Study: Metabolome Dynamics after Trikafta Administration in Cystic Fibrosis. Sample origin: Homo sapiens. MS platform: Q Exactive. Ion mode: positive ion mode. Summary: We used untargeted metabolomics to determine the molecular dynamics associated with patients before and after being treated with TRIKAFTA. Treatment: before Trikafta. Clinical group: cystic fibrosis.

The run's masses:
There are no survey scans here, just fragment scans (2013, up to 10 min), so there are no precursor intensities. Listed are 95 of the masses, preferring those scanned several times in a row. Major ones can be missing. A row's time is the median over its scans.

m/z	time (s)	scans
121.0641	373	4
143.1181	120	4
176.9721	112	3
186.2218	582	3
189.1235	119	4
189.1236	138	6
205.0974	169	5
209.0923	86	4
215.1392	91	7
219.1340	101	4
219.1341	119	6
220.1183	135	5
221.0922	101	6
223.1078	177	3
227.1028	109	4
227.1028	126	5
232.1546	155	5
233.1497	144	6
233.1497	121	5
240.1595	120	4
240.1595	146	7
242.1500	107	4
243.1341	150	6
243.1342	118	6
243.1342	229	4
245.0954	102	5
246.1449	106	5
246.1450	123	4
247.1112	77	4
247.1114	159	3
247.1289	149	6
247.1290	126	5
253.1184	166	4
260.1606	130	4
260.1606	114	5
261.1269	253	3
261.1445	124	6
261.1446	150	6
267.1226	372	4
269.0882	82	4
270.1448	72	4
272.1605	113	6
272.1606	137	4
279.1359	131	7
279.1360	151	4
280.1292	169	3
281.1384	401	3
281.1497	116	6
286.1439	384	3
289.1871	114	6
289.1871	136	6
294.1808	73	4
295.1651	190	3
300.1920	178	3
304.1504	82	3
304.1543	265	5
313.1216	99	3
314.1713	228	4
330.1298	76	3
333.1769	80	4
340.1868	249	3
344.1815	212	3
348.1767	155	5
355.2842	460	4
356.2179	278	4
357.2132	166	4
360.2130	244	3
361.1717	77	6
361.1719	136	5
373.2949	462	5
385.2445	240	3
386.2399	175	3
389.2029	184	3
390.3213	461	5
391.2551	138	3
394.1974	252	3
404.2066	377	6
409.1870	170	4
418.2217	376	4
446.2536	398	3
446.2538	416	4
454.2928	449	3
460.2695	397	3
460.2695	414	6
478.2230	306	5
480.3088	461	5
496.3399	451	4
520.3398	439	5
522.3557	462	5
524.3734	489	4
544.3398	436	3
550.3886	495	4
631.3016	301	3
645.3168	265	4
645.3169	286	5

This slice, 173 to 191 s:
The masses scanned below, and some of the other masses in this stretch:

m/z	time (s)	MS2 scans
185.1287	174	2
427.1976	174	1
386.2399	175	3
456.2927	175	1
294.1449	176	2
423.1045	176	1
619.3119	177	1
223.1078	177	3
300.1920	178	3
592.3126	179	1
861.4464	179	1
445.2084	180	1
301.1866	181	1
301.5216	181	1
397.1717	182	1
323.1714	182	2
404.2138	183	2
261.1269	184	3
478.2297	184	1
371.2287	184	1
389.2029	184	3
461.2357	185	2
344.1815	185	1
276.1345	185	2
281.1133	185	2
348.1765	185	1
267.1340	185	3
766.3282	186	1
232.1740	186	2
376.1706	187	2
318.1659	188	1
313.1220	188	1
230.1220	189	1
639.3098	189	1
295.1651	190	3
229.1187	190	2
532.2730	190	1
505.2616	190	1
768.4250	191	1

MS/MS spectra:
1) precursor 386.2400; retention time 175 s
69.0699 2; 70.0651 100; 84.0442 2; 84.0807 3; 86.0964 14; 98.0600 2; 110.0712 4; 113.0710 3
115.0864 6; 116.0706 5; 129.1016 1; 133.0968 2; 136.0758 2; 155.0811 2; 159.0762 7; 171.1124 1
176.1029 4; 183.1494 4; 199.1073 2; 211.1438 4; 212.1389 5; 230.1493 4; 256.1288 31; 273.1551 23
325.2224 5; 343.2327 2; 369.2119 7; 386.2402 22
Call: Ion C17H32N5O5+, likely [M+H]+ of C17H31N5O5; structure open. (p = 1.00).
Peak formulas, by exact mass:
70.0651 C4H8N+
86.0964 C5H12N+
110.0712 C5H8N3+
115.0864 C5H11N2O+
116.0706 C5H10NO2+
159.0762 C6H11N2O3+
176.1029 C6H14N3O3+
211.1438 C11H19N2O2+ (loss of C6H13N3O3)
212.1389 C10H18N3O2+ (loss of C7H14N2O3)
230.1493 C10H20N3O3+ (loss of C7H12N2O2)
256.1288 C11H18N3O4+ (loss of C6H14N2O)
273.1551 C11H21N4O4+ (loss of C6H11NO)
325.2224 C16H29N4O3+ (loss of CH3NO2)
369.2119 C17H29N4O5+ (loss of NH3)
386.2402 precursor
Ranked candidates for C17H31N5O5 [M+H]+:
CCC(C)C(N)C(=O)N1CCCC1C(=O)NC(CCCNC(N)=O)C(=O)O (in silico), p=22%
none of these, p=78%

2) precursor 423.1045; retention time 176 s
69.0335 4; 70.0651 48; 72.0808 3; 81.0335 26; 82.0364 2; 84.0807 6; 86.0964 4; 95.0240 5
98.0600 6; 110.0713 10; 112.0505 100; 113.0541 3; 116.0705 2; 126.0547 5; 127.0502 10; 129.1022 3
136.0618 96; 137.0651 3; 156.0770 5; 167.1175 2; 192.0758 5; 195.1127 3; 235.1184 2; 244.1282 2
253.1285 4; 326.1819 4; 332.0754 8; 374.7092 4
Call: Small ions: 136.0618 C5H6N5+, 127.0502 C5H7N2O2+, 112.0505 C4H6N3O+, 110.0713 C5H8N3+, 98.0600 C5H8NO+, 84.0807 C5H10N+, 81.0335 C5H5O+, 70.0651 C4H8N+. Often a marker: 136.0618 (protonated adenine), 70.0651 (proline immonium); isomers are possible.

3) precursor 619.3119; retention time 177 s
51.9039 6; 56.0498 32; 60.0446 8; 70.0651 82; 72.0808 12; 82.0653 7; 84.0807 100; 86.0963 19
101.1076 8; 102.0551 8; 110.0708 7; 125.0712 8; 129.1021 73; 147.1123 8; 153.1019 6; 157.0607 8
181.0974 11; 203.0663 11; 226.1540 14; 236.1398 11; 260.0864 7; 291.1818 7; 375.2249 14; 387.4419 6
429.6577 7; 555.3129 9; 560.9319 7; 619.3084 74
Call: Small ions: 157.0607 C6H9N2O3+, 153.1019 C8H13N2O+, 147.1123 C6H15N2O2+, 129.1021 C6H13N2O+, 125.0712 C6H9N2O+, 110.0708 C5H8N3+, 102.0551 C4H8NO2+, 101.1076 C5H13N2+, 86.0963 C5H12N+, 84.0807 C5H10N+, 82.0653 C5H8N+, 72.0808 C4H10N+, 70.0651 C4H8N+, 60.0446 C2H6NO+, 56.0498 C3H6N+. Often a marker: 86.0963 (leucine or isoleucine immonium), 84.0807 (lysine or pipecolate immonium), 70.0651 (proline immonium); isomers are possible. Tentative formulas, best first: C26H47N6O9S+, score 0.20.

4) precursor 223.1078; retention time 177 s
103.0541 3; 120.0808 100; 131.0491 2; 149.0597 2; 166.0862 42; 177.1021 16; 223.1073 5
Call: C11H14N2O3, seen as [M+H]+. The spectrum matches Glycyl-L-phenylalanine, NCC(=O)NC(Cc1ccccc1)C(=O)O (MSI level 2).
Peak formulas, by exact mass:
103.0541 C8H7+ (loss of C3H8N2O3)
120.0808 C8H10N+ phenylalanine immonium
131.0491 C9H7O+ (loss of C2H8N2O2)
149.0597 C9H9O2+ (loss of C2H6N2O)
166.0862 C9H12NO2+ (loss of C2H3NO)
177.1021 C10H13N2O+ (loss of CH2O2)
223.1073 precursor

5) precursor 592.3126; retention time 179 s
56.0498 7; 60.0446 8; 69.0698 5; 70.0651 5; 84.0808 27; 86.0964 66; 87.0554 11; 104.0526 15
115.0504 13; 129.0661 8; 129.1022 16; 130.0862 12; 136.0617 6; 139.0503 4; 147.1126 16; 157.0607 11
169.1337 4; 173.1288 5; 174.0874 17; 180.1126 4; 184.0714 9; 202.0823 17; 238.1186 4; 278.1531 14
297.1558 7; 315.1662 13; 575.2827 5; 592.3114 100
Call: Ion C24H46N7O8S+, likely [M+H]+ of C24H45N7O8S; structure open. (p = 0.97). Likely class: Polypeptides.
Peak formulas, by exact mass:
56.0498 C3H6N+
60.0446 C2H6NO+
69.0698 C5H9+
70.0651 C4H8N+
84.0808 C5H10N+
86.0964 C5H12N+
87.0554 C3H7N2O+
104.0526 C4H10NS+
115.0504 C4H7N2O2+
129.0661 C5H9N2O2+
129.1022 C6H13N2O+
130.0862 C6H12NO2+
136.0617 C5H6N5+
139.0503 C6H7N2O2+
147.1126 C6H15N2O2+
157.0607 C6H9N2O3+
169.1337 C9H17N2O+
173.1288 C8H17N2O2+
174.0874 C6H12N3O3+
180.1126 C9H14N3O+
184.0714 C7H10N3O3+
202.0823 C7H12N3O4+
238.1186 C11H16N3O3+
297.1558 C13H21N4O4+
315.1662 C13H23N4O5+
592.3114 precursor
Ranked candidates for C24H45N7O8S [M+H]+:
CCC(C)C(NC(=O)C(CO)NC(=O)C(N)CC(N)=O)C(=O)NC(CCSC)C(=O)NC(CCCCN)C(=O)O, p=44%
none of these, p=56%

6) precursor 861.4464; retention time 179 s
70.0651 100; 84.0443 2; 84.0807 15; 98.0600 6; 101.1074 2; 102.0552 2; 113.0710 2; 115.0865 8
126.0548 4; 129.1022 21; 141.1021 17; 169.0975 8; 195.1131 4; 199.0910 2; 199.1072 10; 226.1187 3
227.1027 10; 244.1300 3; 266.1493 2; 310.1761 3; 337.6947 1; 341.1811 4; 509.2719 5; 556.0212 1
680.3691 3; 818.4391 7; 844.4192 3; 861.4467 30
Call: Ion C39H61N10O12+, likely [M+H]+ of C39H60N10O12; structure open. (p = 0.96).
Peak formulas, by exact mass:
70.0651 C4H8N+
84.0807 C5H10N+
98.0600 C5H8NO+
115.0865 C5H11N2O+
126.0548 C6H8NO2+
129.1022 C6H13N2O+
141.1021 C7H13N2O+
169.0975 C8H13N2O2+
199.1072 C9H15N2O3+
227.1027 C10H15N2O4+
818.4391 C38H60N9O11+ (loss of HNCO)
861.4467 precursor

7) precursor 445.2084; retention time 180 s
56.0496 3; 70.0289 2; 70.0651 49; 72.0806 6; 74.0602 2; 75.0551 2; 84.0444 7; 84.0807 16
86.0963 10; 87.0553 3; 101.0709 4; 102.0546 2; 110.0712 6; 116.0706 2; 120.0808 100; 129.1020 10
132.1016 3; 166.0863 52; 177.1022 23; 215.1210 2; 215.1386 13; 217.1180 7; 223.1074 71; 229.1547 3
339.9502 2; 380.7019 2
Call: Elutes with scan 4, and the two masses fit one molecule, C11H14N2O3, as [M+H]+ there and [2M+H]+ here. So this ion is probably C22H29N4O6+.
Peak formulas, by exact mass:
70.0651 C4H8N+
72.0806 C4H10N+
84.0444 C4H6NO+
84.0807 C5H10N+
86.0963 C5H12N+
110.0712 C5H8N3+
120.0808 C8H10N+
129.1020 C6H13N2O+
166.0863 C9H12NO2+
177.1022 C10H13N2O+
215.1386 C10H19N2O3+
217.1180 C9H17N2O4+
223.1074 C11H15N2O3+

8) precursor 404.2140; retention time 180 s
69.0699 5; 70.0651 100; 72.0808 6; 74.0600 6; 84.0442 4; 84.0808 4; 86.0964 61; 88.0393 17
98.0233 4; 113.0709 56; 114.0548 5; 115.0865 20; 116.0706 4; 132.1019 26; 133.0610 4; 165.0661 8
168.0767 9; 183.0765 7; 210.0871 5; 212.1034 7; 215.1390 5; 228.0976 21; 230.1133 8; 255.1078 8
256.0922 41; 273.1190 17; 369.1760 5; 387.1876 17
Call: Ion C16H30N5O7+, likely [M+H]+ of C16H29N5O7; structure open. (p = 1.00).
Peak formulas, by exact mass:
69.0699 C5H9+
70.0651 C4H8N+
72.0808 C4H10N+
74.0600 C3H8NO+
84.0808 C5H10N+
86.0964 C5H12N+
88.0393 C3H6NO2+
98.0233 C4H4NO2+
113.0709 C5H9N2O+
114.0548 C5H8NO2+
115.0865 C5H11N2O+
116.0706 C5H10NO2+
132.1019 C6H14NO2+
165.0661 C8H9N2O2+
168.0767 C7H10N3O2+
183.0765 C8H11N2O3+
210.0871 C9H12N3O3+ (loss of C7H18N2O4)
212.1034 C9H14N3O3+ (loss of C7H16N2O4)
215.1390 C10H19N2O3+ (loss of C6H11N3O4)
228.0976 C9H14N3O4+ (loss of C7H16N2O3)
230.1133 C9H16N3O4+ (loss of C7H14N2O3)
255.1078 C10H15N4O4+ (loss of C6H15NO3)
256.0922 C10H14N3O5+ (loss of C6H16N2O2)
273.1190 C10H17N4O5+ (loss of C6H13NO2)
369.1760 C16H25N4O6+ (loss of H2O + NH3)
387.1876 C16H27N4O7+ (loss of NH3)

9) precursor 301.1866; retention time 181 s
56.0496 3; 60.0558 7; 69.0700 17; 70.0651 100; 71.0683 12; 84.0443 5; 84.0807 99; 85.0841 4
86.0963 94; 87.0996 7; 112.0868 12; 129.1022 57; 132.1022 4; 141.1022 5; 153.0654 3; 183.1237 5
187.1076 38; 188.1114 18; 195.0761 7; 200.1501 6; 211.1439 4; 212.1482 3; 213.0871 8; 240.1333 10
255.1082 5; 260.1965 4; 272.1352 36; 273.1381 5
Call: Best ion formula, uncertain: C13H25N4O4+. Another ion of the same compound would help confirm this. (p = 0.56).
Peak formulas, by exact mass:
69.0700 C5H9+
70.0651 C4H8N+
84.0443 C4H6NO+
84.0807 C5H10N+
86.0963 C5H12N+
112.0868 C5H10N3+ (loss of C8H15NO4)
129.1022 C6H13N2O+ (loss of C7H12N2O3)
132.1022 C6H14NO2+ (loss of C7H11N3O2)
141.1022 C7H13N2O+ (loss of C6H12N2O3)
183.1237 C8H15N4O+ (loss of C5H10O3)
187.1076 C8H15N2O3+ (loss of C5H10N2O)
211.1439 C11H19N2O2+ (loss of C2H6N2O2)
213.0871 C9H13N2O4+ (loss of C4H12N2)
240.1333 C11H18N3O3+ (loss of C2H7NO)

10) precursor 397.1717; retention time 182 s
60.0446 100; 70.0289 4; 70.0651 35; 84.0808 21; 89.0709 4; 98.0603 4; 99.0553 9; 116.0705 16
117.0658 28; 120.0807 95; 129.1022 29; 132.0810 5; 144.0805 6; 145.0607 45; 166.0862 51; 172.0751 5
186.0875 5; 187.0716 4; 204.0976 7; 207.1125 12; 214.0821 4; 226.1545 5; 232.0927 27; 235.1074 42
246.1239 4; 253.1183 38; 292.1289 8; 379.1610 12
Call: Ion C17H25N4O7+, likely [M+H]+ of C17H24N4O7; structure open. (p = 1.00).
Peak formulas, by exact mass:
60.0446 C2H6NO+
70.0651 C4H8N+
84.0808 C5H10N+
89.0709 C3H9N2O+
99.0553 C4H7N2O+
116.0705 C5H10NO2+
117.0658 C4H9N2O2+
120.0807 C8H10N+
129.1022 C6H13N2O+
132.0810 C9H10N+
144.0805 C10H10N+
145.0607 C5H9N2O3+
166.0862 C9H12NO2+
172.0751 C11H10NO+
186.0875 C7H12N3O3+
187.0716 C7H11N2O4+
204.0976 C7H14N3O4+ (loss of C10H11NO3)
207.1125 C11H15N2O2+ (loss of C6H10N2O5)
226.1545 C11H20N3O2+ (loss of C6H5NO5)
232.0927 C8H14N3O5+ (loss of C9H11NO2)
235.1074 C12H15N2O3+ (loss of C5H10N2O4)
253.1183 C12H17N2O4+ (loss of C5H8N2O3)
292.1289 C14H18N3O4+ (loss of C3H7NO3)
379.1610 C17H23N4O6+ (loss of H2O)
Ranked candidates for C17H24N4O7 [M+H]+:
NC(CO)C(=O)NCC(=O)NC(CO)C(=O)NC(Cc1ccccc1)C(=O)O (in silico), p=19%
NCC(=O)NC(CO)C(=O)NC(CO)C(=O)NC(Cc1ccccc1)C(=O)O, p=9%
none of these, p=72%

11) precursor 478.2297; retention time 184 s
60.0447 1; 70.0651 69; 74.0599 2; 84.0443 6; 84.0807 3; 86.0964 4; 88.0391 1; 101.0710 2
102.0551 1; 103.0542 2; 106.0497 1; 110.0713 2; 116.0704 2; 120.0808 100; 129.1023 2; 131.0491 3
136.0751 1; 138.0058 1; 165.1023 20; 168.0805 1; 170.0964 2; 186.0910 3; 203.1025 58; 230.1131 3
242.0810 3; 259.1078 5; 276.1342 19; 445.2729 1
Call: Ion C22H32N5O7+, likely [M+H]+ of C22H31N5O7; structure open. (p = 0.95).
Peak formulas, by exact mass:
70.0651 C4H8N+
84.0443 C4H6NO+
120.0808 C8H10N+
165.1023 C9H13N2O+
203.1025 C8H15N2O4+
259.1078 C14H15N2O3+
276.1342 C14H18N3O3+
Ranked candidates for C22H31N5O7 [M+H]+:
NC(=O)CCC(NC(=O)C(N)Cc1ccccc1)C(=O)N1CCCC1C(=O)NC(CO)C(=O)O (in silico), p=21%
none of these, p=79%

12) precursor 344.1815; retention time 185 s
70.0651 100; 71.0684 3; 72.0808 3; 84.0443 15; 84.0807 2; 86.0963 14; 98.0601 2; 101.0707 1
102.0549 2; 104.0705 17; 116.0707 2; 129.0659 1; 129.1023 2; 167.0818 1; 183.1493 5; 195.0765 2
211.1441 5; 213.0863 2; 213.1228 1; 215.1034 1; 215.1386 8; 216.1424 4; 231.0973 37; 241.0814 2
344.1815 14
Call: Ion C15H26N3O6+, likely [M+H]+ of C15H25N3O6; structure open. (p = 0.95).
Peak formulas, by exact mass:
70.0651 C4H8N+
84.0443 C4H6NO+
86.0963 C5H12N+
104.0705 C4H10NO2+
183.1493 C10H19N2O+ (loss of C5H7NO5)
211.1441 C11H19N2O2+ (loss of C4H7NO4)
215.1386 C10H19N2O3+ (loss of C5H7NO3)
231.0973 C9H15N2O5+ (loss of C6H11NO)
344.1815 precursor
Ranked candidates for C15H25N3O6 [M+H]+:
Ile-Asp-Pro, CCC(C)C(N)C(=O)NC(CC(=O)O)C(=O)N1CCCC1C(=O)O, p=49%
Leu-Asp-Pro, CC(C)CC(N)C(=O)NC(CC(=O)O)C(=O)N1CCCC1C(=O)O, p=11%
none of these, p=40%

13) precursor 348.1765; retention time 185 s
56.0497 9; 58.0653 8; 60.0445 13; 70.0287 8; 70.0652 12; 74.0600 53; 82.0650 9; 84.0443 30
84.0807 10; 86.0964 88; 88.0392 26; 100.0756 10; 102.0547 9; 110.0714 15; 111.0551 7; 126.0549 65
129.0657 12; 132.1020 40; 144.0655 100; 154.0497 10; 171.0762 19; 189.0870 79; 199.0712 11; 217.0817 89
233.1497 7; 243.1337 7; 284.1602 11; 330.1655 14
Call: Ion C14H26N3O7+, likely [M+H]+ of C14H25N3O7; structure open. (p = 1.00).
Peak formulas, by exact mass:
56.0497 C3H6N+
58.0653 C3H8N+
60.0445 C2H6NO+
70.0287 C3H4NO+
70.0652 C4H8N+
74.0600 C3H8NO+
82.0650 C5H8N+
84.0443 C4H6NO+
84.0807 C5H10N+
86.0964 C5H12N+
88.0392 C3H6NO2+
100.0756 C5H10NO+
102.0547 C4H8NO2+
110.0714 C5H8N3+
111.0551 C5H7N2O+
126.0549 C6H8NO2+
129.0657 C5H9N2O2+
132.1020 C6H14NO2+
144.0655 C6H10NO3+
154.0497 C7H8NO3+ (loss of C7H18N2O4)
171.0762 C7H11N2O3+ (loss of C7H15NO4)
189.0870 C7H13N2O4+ (loss of C7H13NO3)
199.0712 C8H11N2O4+ (loss of C6H15NO3)
217.0817 C8H13N2O5+ (loss of C6H13NO2)
233.1497 C10H21N2O4+ (loss of C4H5NO3)
243.1337 C11H19N2O4+ (loss of C3H7NO3)
284.1602 C13H22N3O4+ (loss of CH2O2 + H2O)
330.1655 C14H24N3O6+ (loss of H2O)
Ranked candidates for C14H25N3O7 [M+H]+:
Asp-Thr-Leu, CC(C)CC(NC(=O)C(NC(=O)C(N)CC(=O)O)C(C)O)C(=O)O, p=10%
Asp-Thr-Ile, CCC(C)C(NC(=O)C(NC(=O)C(N)CC(=O)O)C(C)O)C(=O)O, p=8%
none of these, p=82%

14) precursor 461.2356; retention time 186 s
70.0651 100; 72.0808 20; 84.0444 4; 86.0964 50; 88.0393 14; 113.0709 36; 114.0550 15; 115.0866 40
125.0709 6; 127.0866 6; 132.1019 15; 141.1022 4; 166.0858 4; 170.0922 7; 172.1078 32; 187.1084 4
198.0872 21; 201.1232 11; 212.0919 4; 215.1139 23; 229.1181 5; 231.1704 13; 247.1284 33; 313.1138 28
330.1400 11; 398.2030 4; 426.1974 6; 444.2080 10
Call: Ion C18H33N6O8+, likely [M+H]+ of C18H32N6O8; structure open. (p = 1.00).
Peak formulas, by exact mass:
70.0651 C4H8N+
72.0808 C4H10N+
86.0964 C5H12N+
88.0393 C3H6NO2+
113.0709 C5H9N2O+
114.0550 C5H8NO2+
115.0866 C5H11N2O+
125.0709 C6H9N2O+
127.0866 C6H11N2O+
132.1019 C6H14NO2+
141.1022 C7H13N2O+
166.0858 C9H12NO2+
170.0922 C7H12N3O2+
172.1078 C7H14N3O2+
198.0872 C8H12N3O3+
201.1232 C9H17N2O3+
215.1139 C8H15N4O3+
229.1181 C10H17N2O4+
231.1704 C11H23N2O3+
247.1284 C10H19N2O5+
313.1138 C12H17N4O6+ (loss of C6H16N2O2)
330.1400 C12H20N5O6+ (loss of C6H13NO2)
426.1974 C18H28N5O7+ (loss of H2O + NH3)
444.2080 C18H30N5O8+ (loss of NH3)

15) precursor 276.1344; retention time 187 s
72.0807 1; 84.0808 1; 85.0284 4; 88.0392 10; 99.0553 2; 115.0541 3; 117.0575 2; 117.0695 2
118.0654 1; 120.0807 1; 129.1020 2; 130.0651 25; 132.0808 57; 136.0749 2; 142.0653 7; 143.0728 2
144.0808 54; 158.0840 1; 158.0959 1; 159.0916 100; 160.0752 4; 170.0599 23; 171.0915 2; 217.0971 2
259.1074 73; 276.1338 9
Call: The ion is C14H18N3O3+. (p = 1.00).
Peak formulas, by exact mass:
85.0284 C4H5O2+ (loss of C10H13N3O)
88.0392 C3H6NO2+ (loss of C11H12N2O)
130.0651 C9H8N+ (loss of C5H10N2O3)
132.0808 C9H10N+ (loss of C5H8N2O3)
142.0653 C10H8N+ (loss of C4H10N2O3)
144.0808 C10H10N+ (loss of C4H8N2O3)
159.0916 C10H11N2+ (loss of C4H7NO3)
160.0752 C10H10NO+ (loss of C4H8N2O2)
170.0599 C11H8NO+ (loss of C3H10N2O2)
259.1074 C14H15N2O3+ (loss of NH3)
276.1338 precursor

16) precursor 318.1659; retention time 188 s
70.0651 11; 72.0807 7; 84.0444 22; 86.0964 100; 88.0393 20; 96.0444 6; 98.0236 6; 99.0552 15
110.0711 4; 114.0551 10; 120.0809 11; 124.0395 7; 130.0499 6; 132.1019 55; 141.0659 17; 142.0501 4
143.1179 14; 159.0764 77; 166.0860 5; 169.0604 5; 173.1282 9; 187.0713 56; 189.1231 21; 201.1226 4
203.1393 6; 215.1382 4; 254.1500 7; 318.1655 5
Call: Ion C13H24N3O6+, likely [M+H]+ of C13H23N3O6; structure open. (p = 0.96).
Peak formulas, by exact mass:
70.0651 C4H8N+
72.0807 C4H10N+
84.0444 C4H6NO+
86.0964 C5H12N+
88.0393 C3H6NO2+
96.0444 C5H6NO+
98.0236 C4H4NO2+
99.0552 C4H7N2O+
114.0551 C5H8NO2+
120.0809 C8H10N+ (loss of C5H14N2O6)
124.0395 C6H6NO2+ (loss of C7H18N2O4)
130.0499 C5H8NO3+ (loss of C8H16N2O3)
132.1019 C6H14NO2+ (loss of C7H10N2O4)
141.0659 C6H9N2O2+ (loss of C7H15NO4)
143.1179 C7H15N2O+ (loss of C6H9NO5)
159.0764 C6H11N2O3+ (loss of C7H13NO3)
166.0860 C9H12NO2+ (loss of C4H12N2O4)
169.0604 C7H9N2O3+ (loss of C6H15NO3)
173.1282 C8H17N2O2+ (loss of C5H7NO4)
187.0713 C7H11N2O4+ (loss of C6H13NO2)
189.1231 C8H17N2O3+ (loss of C5H7NO3)
203.1393 C9H19N2O3+ (loss of C4H5NO3)
254.1500 C12H20N3O3+ (loss of CH2O2 + H2O)
318.1655 precursor
Ranked candidates for C13H23N3O6 [M+H]+:
Glu-Gly-Leu, CC(C)CC(NC(=O)CNC(=O)C(N)CCC(=O)O)C(=O)O, p=16%
Glu-Gly-Ile, CCC(C)C(NC(=O)CNC(=O)C(N)CCC(=O)O)C(=O)O, p=8%
none of these, p=76%

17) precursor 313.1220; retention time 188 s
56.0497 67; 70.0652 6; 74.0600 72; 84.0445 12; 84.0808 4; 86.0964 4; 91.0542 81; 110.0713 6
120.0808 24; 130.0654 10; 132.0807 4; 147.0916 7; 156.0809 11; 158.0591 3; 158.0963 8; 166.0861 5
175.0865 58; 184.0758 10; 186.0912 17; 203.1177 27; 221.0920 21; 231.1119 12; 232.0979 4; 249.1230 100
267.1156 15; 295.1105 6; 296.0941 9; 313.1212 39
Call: Ion C14H21N2O4S+, likely [M+H]+ of C14H20N2O4S; structure open. (p = 0.99). Likely class: Carboxylic acids and derivatives.
Peak formulas, by exact mass:
56.0497 C3H6N+
70.0652 C4H8N+
74.0600 C3H8NO+
84.0445 C4H6NO+
91.0542 C7H7+
120.0808 C8H10N+ (loss of C6H11NO4S)
130.0654 C9H8N+ (loss of C5H13NO4S)
147.0916 C9H11N2+ (loss of C5H10O4S)
156.0809 C11H10N+
158.0963 C11H12N+ (loss of C3H9NO4S)
166.0861 C9H12NO2+ (loss of C5H9NO2S)
175.0865 C10H11N2O+ (loss of C4H10O3S)
184.0758 C12H10NO+
186.0912 C12H12NO+
203.1177 C12H15N2O+ (loss of C2H6O3S)
221.0920 C11H13N2O3+ (loss of C3H8OS)
231.1119 C13H15N2O2+
249.1230 C13H17N2O3+ (loss of CH4OS)
267.1156 C13H19N2O2S+ (loss of CH2O2)
295.1105 C14H19N2O3S+ (loss of H2O)
296.0941 C14H18NO4S+ (loss of NH3)
313.1212 precursor
Ranked candidates for C14H20N2O4S [M+H]+:
CS(=O)CCC(N)C(=O)NC(Cc1ccccc1)C(=O)O (in silico), p=22%
none of these, p=78%

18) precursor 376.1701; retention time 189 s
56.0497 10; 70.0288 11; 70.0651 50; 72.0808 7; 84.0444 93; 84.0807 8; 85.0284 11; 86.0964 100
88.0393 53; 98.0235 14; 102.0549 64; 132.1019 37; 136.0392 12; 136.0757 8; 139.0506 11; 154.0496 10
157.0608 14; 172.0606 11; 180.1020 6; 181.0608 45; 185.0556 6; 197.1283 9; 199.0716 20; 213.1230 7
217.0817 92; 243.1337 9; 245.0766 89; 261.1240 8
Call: Ion C15H26N3O8+, likely [M+H]+ of C15H25N3O8; structure open. (p = 0.98). Likely class: Polypeptides.
Peak formulas, by exact mass:
56.0497 C3H6N+
70.0288 C3H4NO+
70.0651 C4H8N+
72.0808 C4H10N+
84.0444 C4H6NO+
84.0807 C5H10N+
85.0284 C4H5O2+
86.0964 C5H12N+
88.0393 C3H6NO2+
98.0235 C4H4NO2+
102.0549 C4H8NO2+
132.1019 C6H14NO2+
136.0392 C7H6NO2+
136.0757 C8H10NO+
139.0506 C6H7N2O2+
154.0496 C7H8NO3+
157.0608 C6H9N2O3+
172.0606 C7H10NO4+
180.1020 C10H14NO2+ (loss of C5H12N2O6)
181.0608 C8H9N2O3+ (loss of C7H17NO5)
185.0556 C7H9N2O4+ (loss of C8H17NO4)
197.1283 C10H17N2O2+ (loss of C5H9NO6)
199.0716 C8H11N2O4+ (loss of C7H15NO4)
213.1230 C10H17N2O3+ (loss of C5H9NO5)
217.0817 C8H13N2O5+ (loss of C7H13NO3)
243.1337 C11H19N2O4+ (loss of C4H7NO4)
245.0766 C9H13N2O6+ (loss of C6H13NO2)
261.1240 C14H17N2O3+
Ranked candidates for C15H25N3O8 [M+H]+:
Asp-Glu-Leu, CC(C)CC(NC(=O)C(CCC(=O)O)NC(=O)C(N)CC(=O)O)C(=O)O, p=10%
Asp-Glu-Ile, CCC(C)C(NC(=O)C(CCC(=O)O)NC(=O)C(N)CC(=O)O)C(=O)O, p=7%
Glu-Asp-Ile, CCC(C)C(NC(=O)C(CC(=O)O)NC(=O)C(N)CCC(=O)O)C(=O)O, p=4%
none of these, p=79%

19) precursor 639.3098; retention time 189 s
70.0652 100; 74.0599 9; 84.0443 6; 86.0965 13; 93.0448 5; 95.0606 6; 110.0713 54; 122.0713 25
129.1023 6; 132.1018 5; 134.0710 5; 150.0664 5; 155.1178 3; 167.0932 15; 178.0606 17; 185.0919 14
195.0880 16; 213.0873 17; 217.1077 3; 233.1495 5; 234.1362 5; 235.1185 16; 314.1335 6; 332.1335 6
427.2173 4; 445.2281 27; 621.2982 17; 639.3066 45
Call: Ion C27H43N8O10+, likely [M+H]+ of C27H42N8O10; structure open. (p = 0.97). Likely class: Polypeptides.
Peak formulas, by exact mass:
70.0652 C4H8N+
74.0599 C3H8NO+
84.0443 C4H6NO+
86.0965 C5H12N+
93.0448 C5H5N2+
95.0606 C5H7N2+
110.0713 C5H8N3+
122.0713 C6H8N3+
129.1023 C6H13N2O+
132.1018 C6H14NO2+
134.0710 C7H8N3+
150.0664 C7H8N3O+
167.0932 C7H11N4O+
178.0606 C8H8N3O2+
185.0919 C8H13N2O3+
195.0880 C8H11N4O2+
213.0873 C9H13N2O4+
233.1495 C10H21N2O4+
332.1335 C14H22NO8+
445.2281 C19H33N4O8+ (loss of C8H10N4O2)
621.2982 C27H41N8O9+ (loss of H2O)
639.3066 precursor

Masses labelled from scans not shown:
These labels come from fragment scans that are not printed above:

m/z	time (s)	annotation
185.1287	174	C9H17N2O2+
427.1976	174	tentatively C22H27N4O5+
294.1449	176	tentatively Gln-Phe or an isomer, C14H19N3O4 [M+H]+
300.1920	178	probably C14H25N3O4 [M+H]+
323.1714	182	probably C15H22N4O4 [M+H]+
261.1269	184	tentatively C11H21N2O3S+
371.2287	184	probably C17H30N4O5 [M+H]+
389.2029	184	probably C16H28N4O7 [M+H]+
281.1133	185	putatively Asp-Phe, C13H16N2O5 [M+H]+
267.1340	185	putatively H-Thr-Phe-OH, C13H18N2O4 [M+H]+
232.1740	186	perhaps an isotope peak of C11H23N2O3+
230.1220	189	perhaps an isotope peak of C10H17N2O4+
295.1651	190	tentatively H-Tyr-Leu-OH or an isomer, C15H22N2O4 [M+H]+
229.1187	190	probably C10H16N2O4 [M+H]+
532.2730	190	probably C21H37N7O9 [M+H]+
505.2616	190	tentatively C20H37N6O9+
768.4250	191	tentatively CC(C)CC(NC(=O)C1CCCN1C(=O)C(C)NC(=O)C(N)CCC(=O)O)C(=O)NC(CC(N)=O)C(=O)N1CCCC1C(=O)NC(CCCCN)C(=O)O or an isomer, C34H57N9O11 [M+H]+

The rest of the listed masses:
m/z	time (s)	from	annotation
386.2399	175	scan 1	probably C17H31N5O5 [M+H]+
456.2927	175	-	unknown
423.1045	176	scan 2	unknown
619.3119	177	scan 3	unknown
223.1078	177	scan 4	putatively Glycyl-L-phenylalanine, C11H14N2O3 [M+H]+
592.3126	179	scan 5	probably C24H45N7O8S [M+H]+
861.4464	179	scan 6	probably C39H60N10O12 [M+H]+
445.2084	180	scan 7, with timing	probably [2M+H]+ of the molecule that gives 223.1078 (putatively Glycyl-L-phenylalanine)
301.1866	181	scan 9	tentatively C13H25N4O4+
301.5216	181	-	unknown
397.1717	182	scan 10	probably C17H24N4O7 [M+H]+
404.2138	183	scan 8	probably C16H29N5O7 [M+H]+
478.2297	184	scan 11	probably C22H31N5O7 [M+H]+
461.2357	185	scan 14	probably C18H32N6O8 [M+H]+
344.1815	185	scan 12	probably C15H25N3O6 [M+H]+
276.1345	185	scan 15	C14H18N3O3+
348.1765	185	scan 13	probably C14H25N3O7 [M+H]+
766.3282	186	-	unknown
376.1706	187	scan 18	probably C15H25N3O8 [M+H]+
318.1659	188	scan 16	probably C13H23N3O6 [M+H]+
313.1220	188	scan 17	probably C14H20N2O4S [M+H]+
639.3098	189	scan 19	probably C27H42N8O10 [M+H]+

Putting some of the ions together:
- At 177 s, 2 masses probably come from one molecule, putatively Glycyl-L-phenylalanine (C11H14N2O3): 223.1078 [M+H]+ and 445.2084 [2M+H]+.